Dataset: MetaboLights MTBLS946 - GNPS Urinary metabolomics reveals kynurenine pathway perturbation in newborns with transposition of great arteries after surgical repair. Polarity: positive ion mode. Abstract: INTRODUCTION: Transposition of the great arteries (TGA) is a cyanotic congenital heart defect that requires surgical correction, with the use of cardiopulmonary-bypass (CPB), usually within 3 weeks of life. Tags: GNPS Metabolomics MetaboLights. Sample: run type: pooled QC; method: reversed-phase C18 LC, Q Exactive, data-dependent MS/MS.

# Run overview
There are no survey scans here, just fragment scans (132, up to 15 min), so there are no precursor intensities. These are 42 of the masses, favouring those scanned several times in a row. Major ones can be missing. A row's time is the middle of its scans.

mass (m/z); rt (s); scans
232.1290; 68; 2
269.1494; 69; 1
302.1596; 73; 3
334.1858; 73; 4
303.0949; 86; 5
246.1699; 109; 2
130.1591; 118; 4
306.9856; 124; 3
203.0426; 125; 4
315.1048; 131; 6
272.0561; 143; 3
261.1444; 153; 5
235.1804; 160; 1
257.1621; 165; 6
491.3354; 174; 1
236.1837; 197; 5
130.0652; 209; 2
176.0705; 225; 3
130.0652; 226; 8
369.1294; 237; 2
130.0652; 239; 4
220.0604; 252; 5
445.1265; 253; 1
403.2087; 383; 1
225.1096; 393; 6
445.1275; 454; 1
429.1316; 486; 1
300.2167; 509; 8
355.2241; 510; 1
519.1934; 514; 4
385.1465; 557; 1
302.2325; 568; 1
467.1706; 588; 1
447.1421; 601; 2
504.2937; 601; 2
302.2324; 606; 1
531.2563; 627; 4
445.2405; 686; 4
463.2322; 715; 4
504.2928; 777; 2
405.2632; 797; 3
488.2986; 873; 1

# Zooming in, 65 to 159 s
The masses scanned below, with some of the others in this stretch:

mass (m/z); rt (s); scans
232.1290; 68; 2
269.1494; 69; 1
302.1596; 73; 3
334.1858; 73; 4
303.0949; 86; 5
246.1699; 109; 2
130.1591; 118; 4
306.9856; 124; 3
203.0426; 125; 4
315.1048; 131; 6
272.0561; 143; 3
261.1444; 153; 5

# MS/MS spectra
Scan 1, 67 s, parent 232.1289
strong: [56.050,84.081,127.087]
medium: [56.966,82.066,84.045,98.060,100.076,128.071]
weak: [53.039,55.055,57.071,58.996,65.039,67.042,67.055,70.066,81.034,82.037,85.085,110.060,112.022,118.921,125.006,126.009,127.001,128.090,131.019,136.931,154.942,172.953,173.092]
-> Ion C9H18N3O4+, likely [M+H]+ of C9H17N3O4; structure open. Estimated probability 0.83. Class: Carboxylic acids and derivatives.
Peak formulas, by exact mass: 128.071 C6H10NO2+ (C3H8N2O2 lost); 127.087 C6H11N2O+ (C3H7NO3 lost); 110.060 C6H8NO+ (C3H10N2O3 lost); 100.076 C5H10NO+ (C4H8N2O3 lost); 98.060 C5H8NO+ (C4H10N2O3 lost); 84.081 C5H10N+ (C4H8N2O4 lost); 84.045 C4H6NO+ (C5H12N2O3 lost); 82.066 C5H8N+ (C4H10N2O4 lost); 81.034 C5H5O+ (C4H13N3O3 lost); 67.055 C5H7+ (C4H11N3O4 lost); 56.050 C3H6N+ (C6H12N2O4 lost); 55.055 C4H7+ (C5H11N3O4 lost)
Candidates for C9H17N3O4 [M+H]+, with the chance of each: N-acetylhomocitrulline, CC(=O)NC(CCCCNC(N)=O)C(=O)O, p=48%; other, p=52%

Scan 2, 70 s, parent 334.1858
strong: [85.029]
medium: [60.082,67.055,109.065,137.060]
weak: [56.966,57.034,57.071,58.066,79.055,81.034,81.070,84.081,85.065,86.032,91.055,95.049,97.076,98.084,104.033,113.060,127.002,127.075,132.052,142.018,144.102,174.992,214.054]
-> A weak lead: CAR 8:1;O3, C15H27NO7, [M+H]+. Estimated probability 0.85.
Peak formulas, by exact mass: 144.102 C7H14NO2+ (C8H14O5 lost); 137.060 C8H9O2+; 113.060 C6H9O2+; 109.065 C7H9O+; 85.065 C5H9O+; 85.029 C4H5O2+; 84.081 C5H10N+; 81.070 C6H9+; 79.055 C6H7+; 67.055 C5H7+; 60.082 C3H10N+; 57.034 C3H5O+

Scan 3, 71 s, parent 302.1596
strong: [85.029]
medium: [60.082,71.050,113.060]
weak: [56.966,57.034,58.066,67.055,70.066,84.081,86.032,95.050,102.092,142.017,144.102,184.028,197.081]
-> Ion C14H24NO6+, likely [M+H]+ of C14H23NO6; structure open. Estimated probability 0.81. Class: Fatty Acyls.
Peak formulas, by exact mass: 113.060 C6H9O2+ (C8H15NO4 lost); 85.029 C4H5O2+; 84.081 C5H10N+; 71.050 C4H7O+; 67.055 C5H7+; 60.082 C3H10N+; 57.034 C3H5O+

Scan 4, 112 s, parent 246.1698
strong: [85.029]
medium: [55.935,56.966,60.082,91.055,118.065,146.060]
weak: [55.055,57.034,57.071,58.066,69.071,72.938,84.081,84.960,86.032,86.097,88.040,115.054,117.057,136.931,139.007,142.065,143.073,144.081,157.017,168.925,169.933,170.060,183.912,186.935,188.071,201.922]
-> Ion formula C12H24NO4+; adduct and structure open. Estimated probability 0.95.
Peak formulas, by exact mass: 144.081 C10H10N+; 118.065 C8H8N+; 115.054 C9H7+; 91.055 C7H7+; 86.097 C5H12N+ (C7H12O4 lost); 85.029 C4H5O2+ (C8H19NO2 lost); 60.082 C3H10N+ (C9H14O4 lost); 58.066 C3H8N+ (C9H16O4 lost); 57.071 C4H9+ (C8H15NO4 lost); 57.034 C3H5O+ (C9H19NO3 lost)

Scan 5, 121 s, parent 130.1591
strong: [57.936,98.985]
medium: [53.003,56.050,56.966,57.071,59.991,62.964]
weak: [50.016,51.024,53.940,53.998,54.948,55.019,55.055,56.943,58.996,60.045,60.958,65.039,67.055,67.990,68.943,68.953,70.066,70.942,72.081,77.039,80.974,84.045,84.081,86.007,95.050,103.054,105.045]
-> Ion formula C8H20N+; adduct and structure open. This scan alone may not settle the call. Some main peaks are unassigned, so the spectrum may be mixed.

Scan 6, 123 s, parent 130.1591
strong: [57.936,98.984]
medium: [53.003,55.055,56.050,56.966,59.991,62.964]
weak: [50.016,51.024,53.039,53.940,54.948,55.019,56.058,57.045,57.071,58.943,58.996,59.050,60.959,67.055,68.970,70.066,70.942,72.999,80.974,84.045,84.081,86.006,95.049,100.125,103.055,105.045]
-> Ion formula C8H20N+; adduct and structure open. This scan alone may not settle the call. Some main peaks are unassigned, so the spectrum may be mixed.

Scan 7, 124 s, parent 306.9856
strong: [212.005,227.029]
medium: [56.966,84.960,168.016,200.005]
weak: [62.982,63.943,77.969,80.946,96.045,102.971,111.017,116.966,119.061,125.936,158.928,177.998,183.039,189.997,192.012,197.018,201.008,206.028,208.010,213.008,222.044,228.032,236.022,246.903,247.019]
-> Likely metal adduct ion. Estimated probability 0.50.

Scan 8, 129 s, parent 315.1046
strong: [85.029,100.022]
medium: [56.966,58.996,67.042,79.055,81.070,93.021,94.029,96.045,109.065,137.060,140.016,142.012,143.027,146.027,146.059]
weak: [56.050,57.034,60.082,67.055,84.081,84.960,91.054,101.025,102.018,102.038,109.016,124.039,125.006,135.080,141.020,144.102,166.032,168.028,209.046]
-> Ion formula C12H20NaO8+; adduct and structure open. This scan alone may not settle the call. Some main peaks are unassigned, so the spectrum may be mixed.

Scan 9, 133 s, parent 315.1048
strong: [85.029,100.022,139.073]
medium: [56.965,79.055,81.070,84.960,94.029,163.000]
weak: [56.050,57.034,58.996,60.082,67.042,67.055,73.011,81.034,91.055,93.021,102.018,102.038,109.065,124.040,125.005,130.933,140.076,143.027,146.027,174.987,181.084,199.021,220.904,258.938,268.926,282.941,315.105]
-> Ion C12H20NaO8+, likely [M+Na]+ of C12H20O8; structure open. Estimated probability 0.88.
Peak formulas, by exact mass: 315.105 C12H20NaO8+ (precursor); 199.021 C6H8NaO6+ (C6H12O2 lost); 181.084 C8H14NaO3+ (C4H6O5 lost); 139.073 C6H12NaO2+ (C6H8O6 lost); 109.065 C7H9O+; 91.055 C7H7+; 85.029 C4H5O2+; 81.070 C6H9+; 79.055 C6H7+; 67.055 C5H7+

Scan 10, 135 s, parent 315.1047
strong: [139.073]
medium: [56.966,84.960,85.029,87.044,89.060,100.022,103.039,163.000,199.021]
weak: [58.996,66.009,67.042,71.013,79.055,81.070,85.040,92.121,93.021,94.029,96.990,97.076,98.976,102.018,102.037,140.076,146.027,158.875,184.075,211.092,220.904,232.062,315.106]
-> Ion C12H20NaO8+, likely [M+Na]+ of C12H20O8; structure open. Estimated probability 0.88.
Peak formulas, by exact mass: 315.106 C12H20NaO8+ (precursor); 199.021 C6H8NaO6+ (C6H12O2 lost); 139.073 C6H12NaO2+ (C6H8O6 lost); 103.039 C4H7O3+; 96.990 C2H2NaO3+; 89.060 C4H9O2+; 87.044 C4H7O2+; 85.029 C4H5O2+; 81.070 C6H9+; 79.055 C6H7+

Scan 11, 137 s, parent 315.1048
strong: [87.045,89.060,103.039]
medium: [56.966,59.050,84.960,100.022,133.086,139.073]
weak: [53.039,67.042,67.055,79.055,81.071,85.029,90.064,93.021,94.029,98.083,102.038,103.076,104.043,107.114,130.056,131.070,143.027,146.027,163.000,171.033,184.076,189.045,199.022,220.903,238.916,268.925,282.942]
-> Ion C12H20NaO8+, likely [M+Na]+ of C12H20O8; structure open. This scan alone may not settle the call. Estimated probability 0.84.
Peak formulas, by exact mass: 139.073 C6H12NaO2+ (C6H8O6 lost); 133.086 C6H13O3+ (C6H7NaO5 lost); 131.070 C6H11O3+ (C6H9NaO5 lost); 103.076 C5H11O2+; 103.039 C4H7O3+; 89.060 C4H9O2+; 87.045 C4H7O2+; 85.029 C4H5O2+; 59.050 C3H7O+

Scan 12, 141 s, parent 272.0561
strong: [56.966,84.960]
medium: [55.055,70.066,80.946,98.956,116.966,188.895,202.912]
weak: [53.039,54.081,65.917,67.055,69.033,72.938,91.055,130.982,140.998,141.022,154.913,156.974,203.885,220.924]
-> Likely inorganic or metal-containing ion. Estimated probability 0.80.

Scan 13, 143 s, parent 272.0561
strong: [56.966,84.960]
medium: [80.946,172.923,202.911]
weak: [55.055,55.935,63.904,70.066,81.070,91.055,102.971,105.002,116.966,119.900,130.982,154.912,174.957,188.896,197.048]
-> Likely inorganic or metal-containing ion. Estimated probability 0.80.

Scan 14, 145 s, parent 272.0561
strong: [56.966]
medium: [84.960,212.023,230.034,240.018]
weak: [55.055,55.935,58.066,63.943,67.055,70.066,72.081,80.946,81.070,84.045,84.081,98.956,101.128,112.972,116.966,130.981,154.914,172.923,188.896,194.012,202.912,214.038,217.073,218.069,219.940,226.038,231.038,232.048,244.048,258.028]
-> Likely inorganic or metal-containing ion. This scan alone may not settle the call. Estimated probability 0.78.

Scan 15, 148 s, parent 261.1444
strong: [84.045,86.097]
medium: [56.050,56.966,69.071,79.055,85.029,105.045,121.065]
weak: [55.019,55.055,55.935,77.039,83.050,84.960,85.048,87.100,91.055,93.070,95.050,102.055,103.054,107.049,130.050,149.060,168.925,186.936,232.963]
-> Ion C11H21N2O5+, likely [M+H]+ of C11H20N2O5; structure open. Estimated probability 0.98. Class: Carboxylic acids and derivatives.
Peak formulas, by exact mass: 130.050 C5H8NO3+ (C6H13NO2 lost); 121.065 C8H9O+; 107.049 C7H7O+; 105.045 C6H5N2+; 95.050 C6H7O+ (C5H14N2O4 lost); 93.070 C7H9+ (C4H12N2O5 lost); 91.055 C7H7+; 86.097 C5H12N+ (C6H9NO5 lost); 85.029 C4H5O2+ (C7H16N2O3 lost); 84.045 C4H6NO+ (C7H15NO4 lost); 79.055 C6H7+ (C5H14N2O5 lost); 77.039 C6H5+; 69.071 C5H9+ (C6H12N2O5 lost); 56.050 C3H6N+; 55.019 C3H3O+
Candidates for C11H20N2O5 [M+H]+, with the chance of each: gamma-Glu-Ile, CCC(C)C(NC(=O)CCC(N)C(=O)O)C(=O)O, p=21%; 2-[[(4S)-4-amino-4-carboxybutanoyl]amino]hexanoic acid, CCCCC(NC(=O)CCC(N)C(=O)O)C(=O)O, p=7%; other, p=72%

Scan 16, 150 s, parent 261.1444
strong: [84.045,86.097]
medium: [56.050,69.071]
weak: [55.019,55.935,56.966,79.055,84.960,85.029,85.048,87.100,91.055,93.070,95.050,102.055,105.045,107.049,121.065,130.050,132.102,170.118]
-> Tentatively gamma-Glutamylleucine, CC(C)CC(NC(=O)CCC(N)C(=O)O)C(=O)O or a related isomer (C11H20N2O5, [M+H]+). Estimated probability 0.55. Class: Carboxylic acids and derivatives.
Peak formulas, by exact mass: 130.050 C5H8NO3+ (C6H13NO2 lost); 121.065 C8H9O+; 105.045 C6H5N2+; 86.097 C5H12N+ (C6H9NO5 lost); 85.029 C4H5O2+ (C7H16N2O3 lost); 84.045 C4H6NO+ (C7H15NO4 lost); 79.055 C6H7+ (C5H14N2O5 lost); 69.071 C5H9+ (C6H12N2O5 lost); 56.050 C3H6N+

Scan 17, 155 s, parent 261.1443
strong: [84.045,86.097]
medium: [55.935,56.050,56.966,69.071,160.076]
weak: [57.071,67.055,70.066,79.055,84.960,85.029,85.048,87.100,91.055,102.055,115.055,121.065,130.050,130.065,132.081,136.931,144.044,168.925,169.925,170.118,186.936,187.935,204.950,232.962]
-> Ion C11H21N2O5+, likely [M+H]+ of C11H20N2O5; structure open. Estimated probability 0.89. Class: Carboxylic acids and derivatives.
Peak formulas, by exact mass: 160.076 C10H10NO+; 144.044 C9H6NO+; 130.050 C5H8NO3+ (C6H13NO2 lost); 91.055 C7H7+; 86.097 C5H12N+ (C6H9NO5 lost); 84.045 C4H6NO+ (C7H15NO4 lost); 69.071 C5H9+ (C6H12N2O5 lost); 56.050 C3H6N+
Candidates for C11H20N2O5 [M+H]+, with the chance of each: gamma-Glu-Ile, CCC(C)C(NC(=O)CCC(N)C(=O)O)C(=O)O, p=21%; 2-[[(4S)-4-amino-4-carboxybutanoyl]amino]hexanoic acid, CCCCC(NC(=O)CCC(N)C(=O)O)C(=O)O, p=13%; gamma-Glutamylleucine, CC(C)CC(NC(=O)CCC(N)C(=O)O)C(=O)O, p=8%; Glu-Leu, CC(C)CC(NC(=O)C(N)CCC(=O)O)C(=O)O, p=7%; other, p=51%

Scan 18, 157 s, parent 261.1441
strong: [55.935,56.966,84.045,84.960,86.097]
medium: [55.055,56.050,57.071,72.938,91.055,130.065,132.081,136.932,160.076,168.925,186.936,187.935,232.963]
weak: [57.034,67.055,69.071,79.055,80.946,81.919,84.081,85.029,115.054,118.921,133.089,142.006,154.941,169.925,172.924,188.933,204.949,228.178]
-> Ion formula C11H21N2O5+; adduct and structure open. This scan alone may not settle the call. Some main peaks are unassigned, so the spectrum may be mixed.

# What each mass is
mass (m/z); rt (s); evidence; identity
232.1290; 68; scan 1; probably C9H17N3O4 [M+H]+
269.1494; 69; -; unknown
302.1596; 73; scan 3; probably C14H23NO6 [M+H]+
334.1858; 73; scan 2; tentatively CAR 8:1;O3, C15H27NO7 [M+H]+
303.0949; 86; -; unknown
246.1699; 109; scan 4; C12H24NO4+
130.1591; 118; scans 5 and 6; probably C8H20N+ (the spectrum may be mixed)
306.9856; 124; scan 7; probably a metal adduct ion
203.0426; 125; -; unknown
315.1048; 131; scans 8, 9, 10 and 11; probably C12H20O8 [M+Na]+
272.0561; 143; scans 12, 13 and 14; probably an inorganic or metal-containing ion
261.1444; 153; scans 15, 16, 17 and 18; tentatively gamma-Glutamylleucine or an isomer, C11H20N2O5 [M+H]+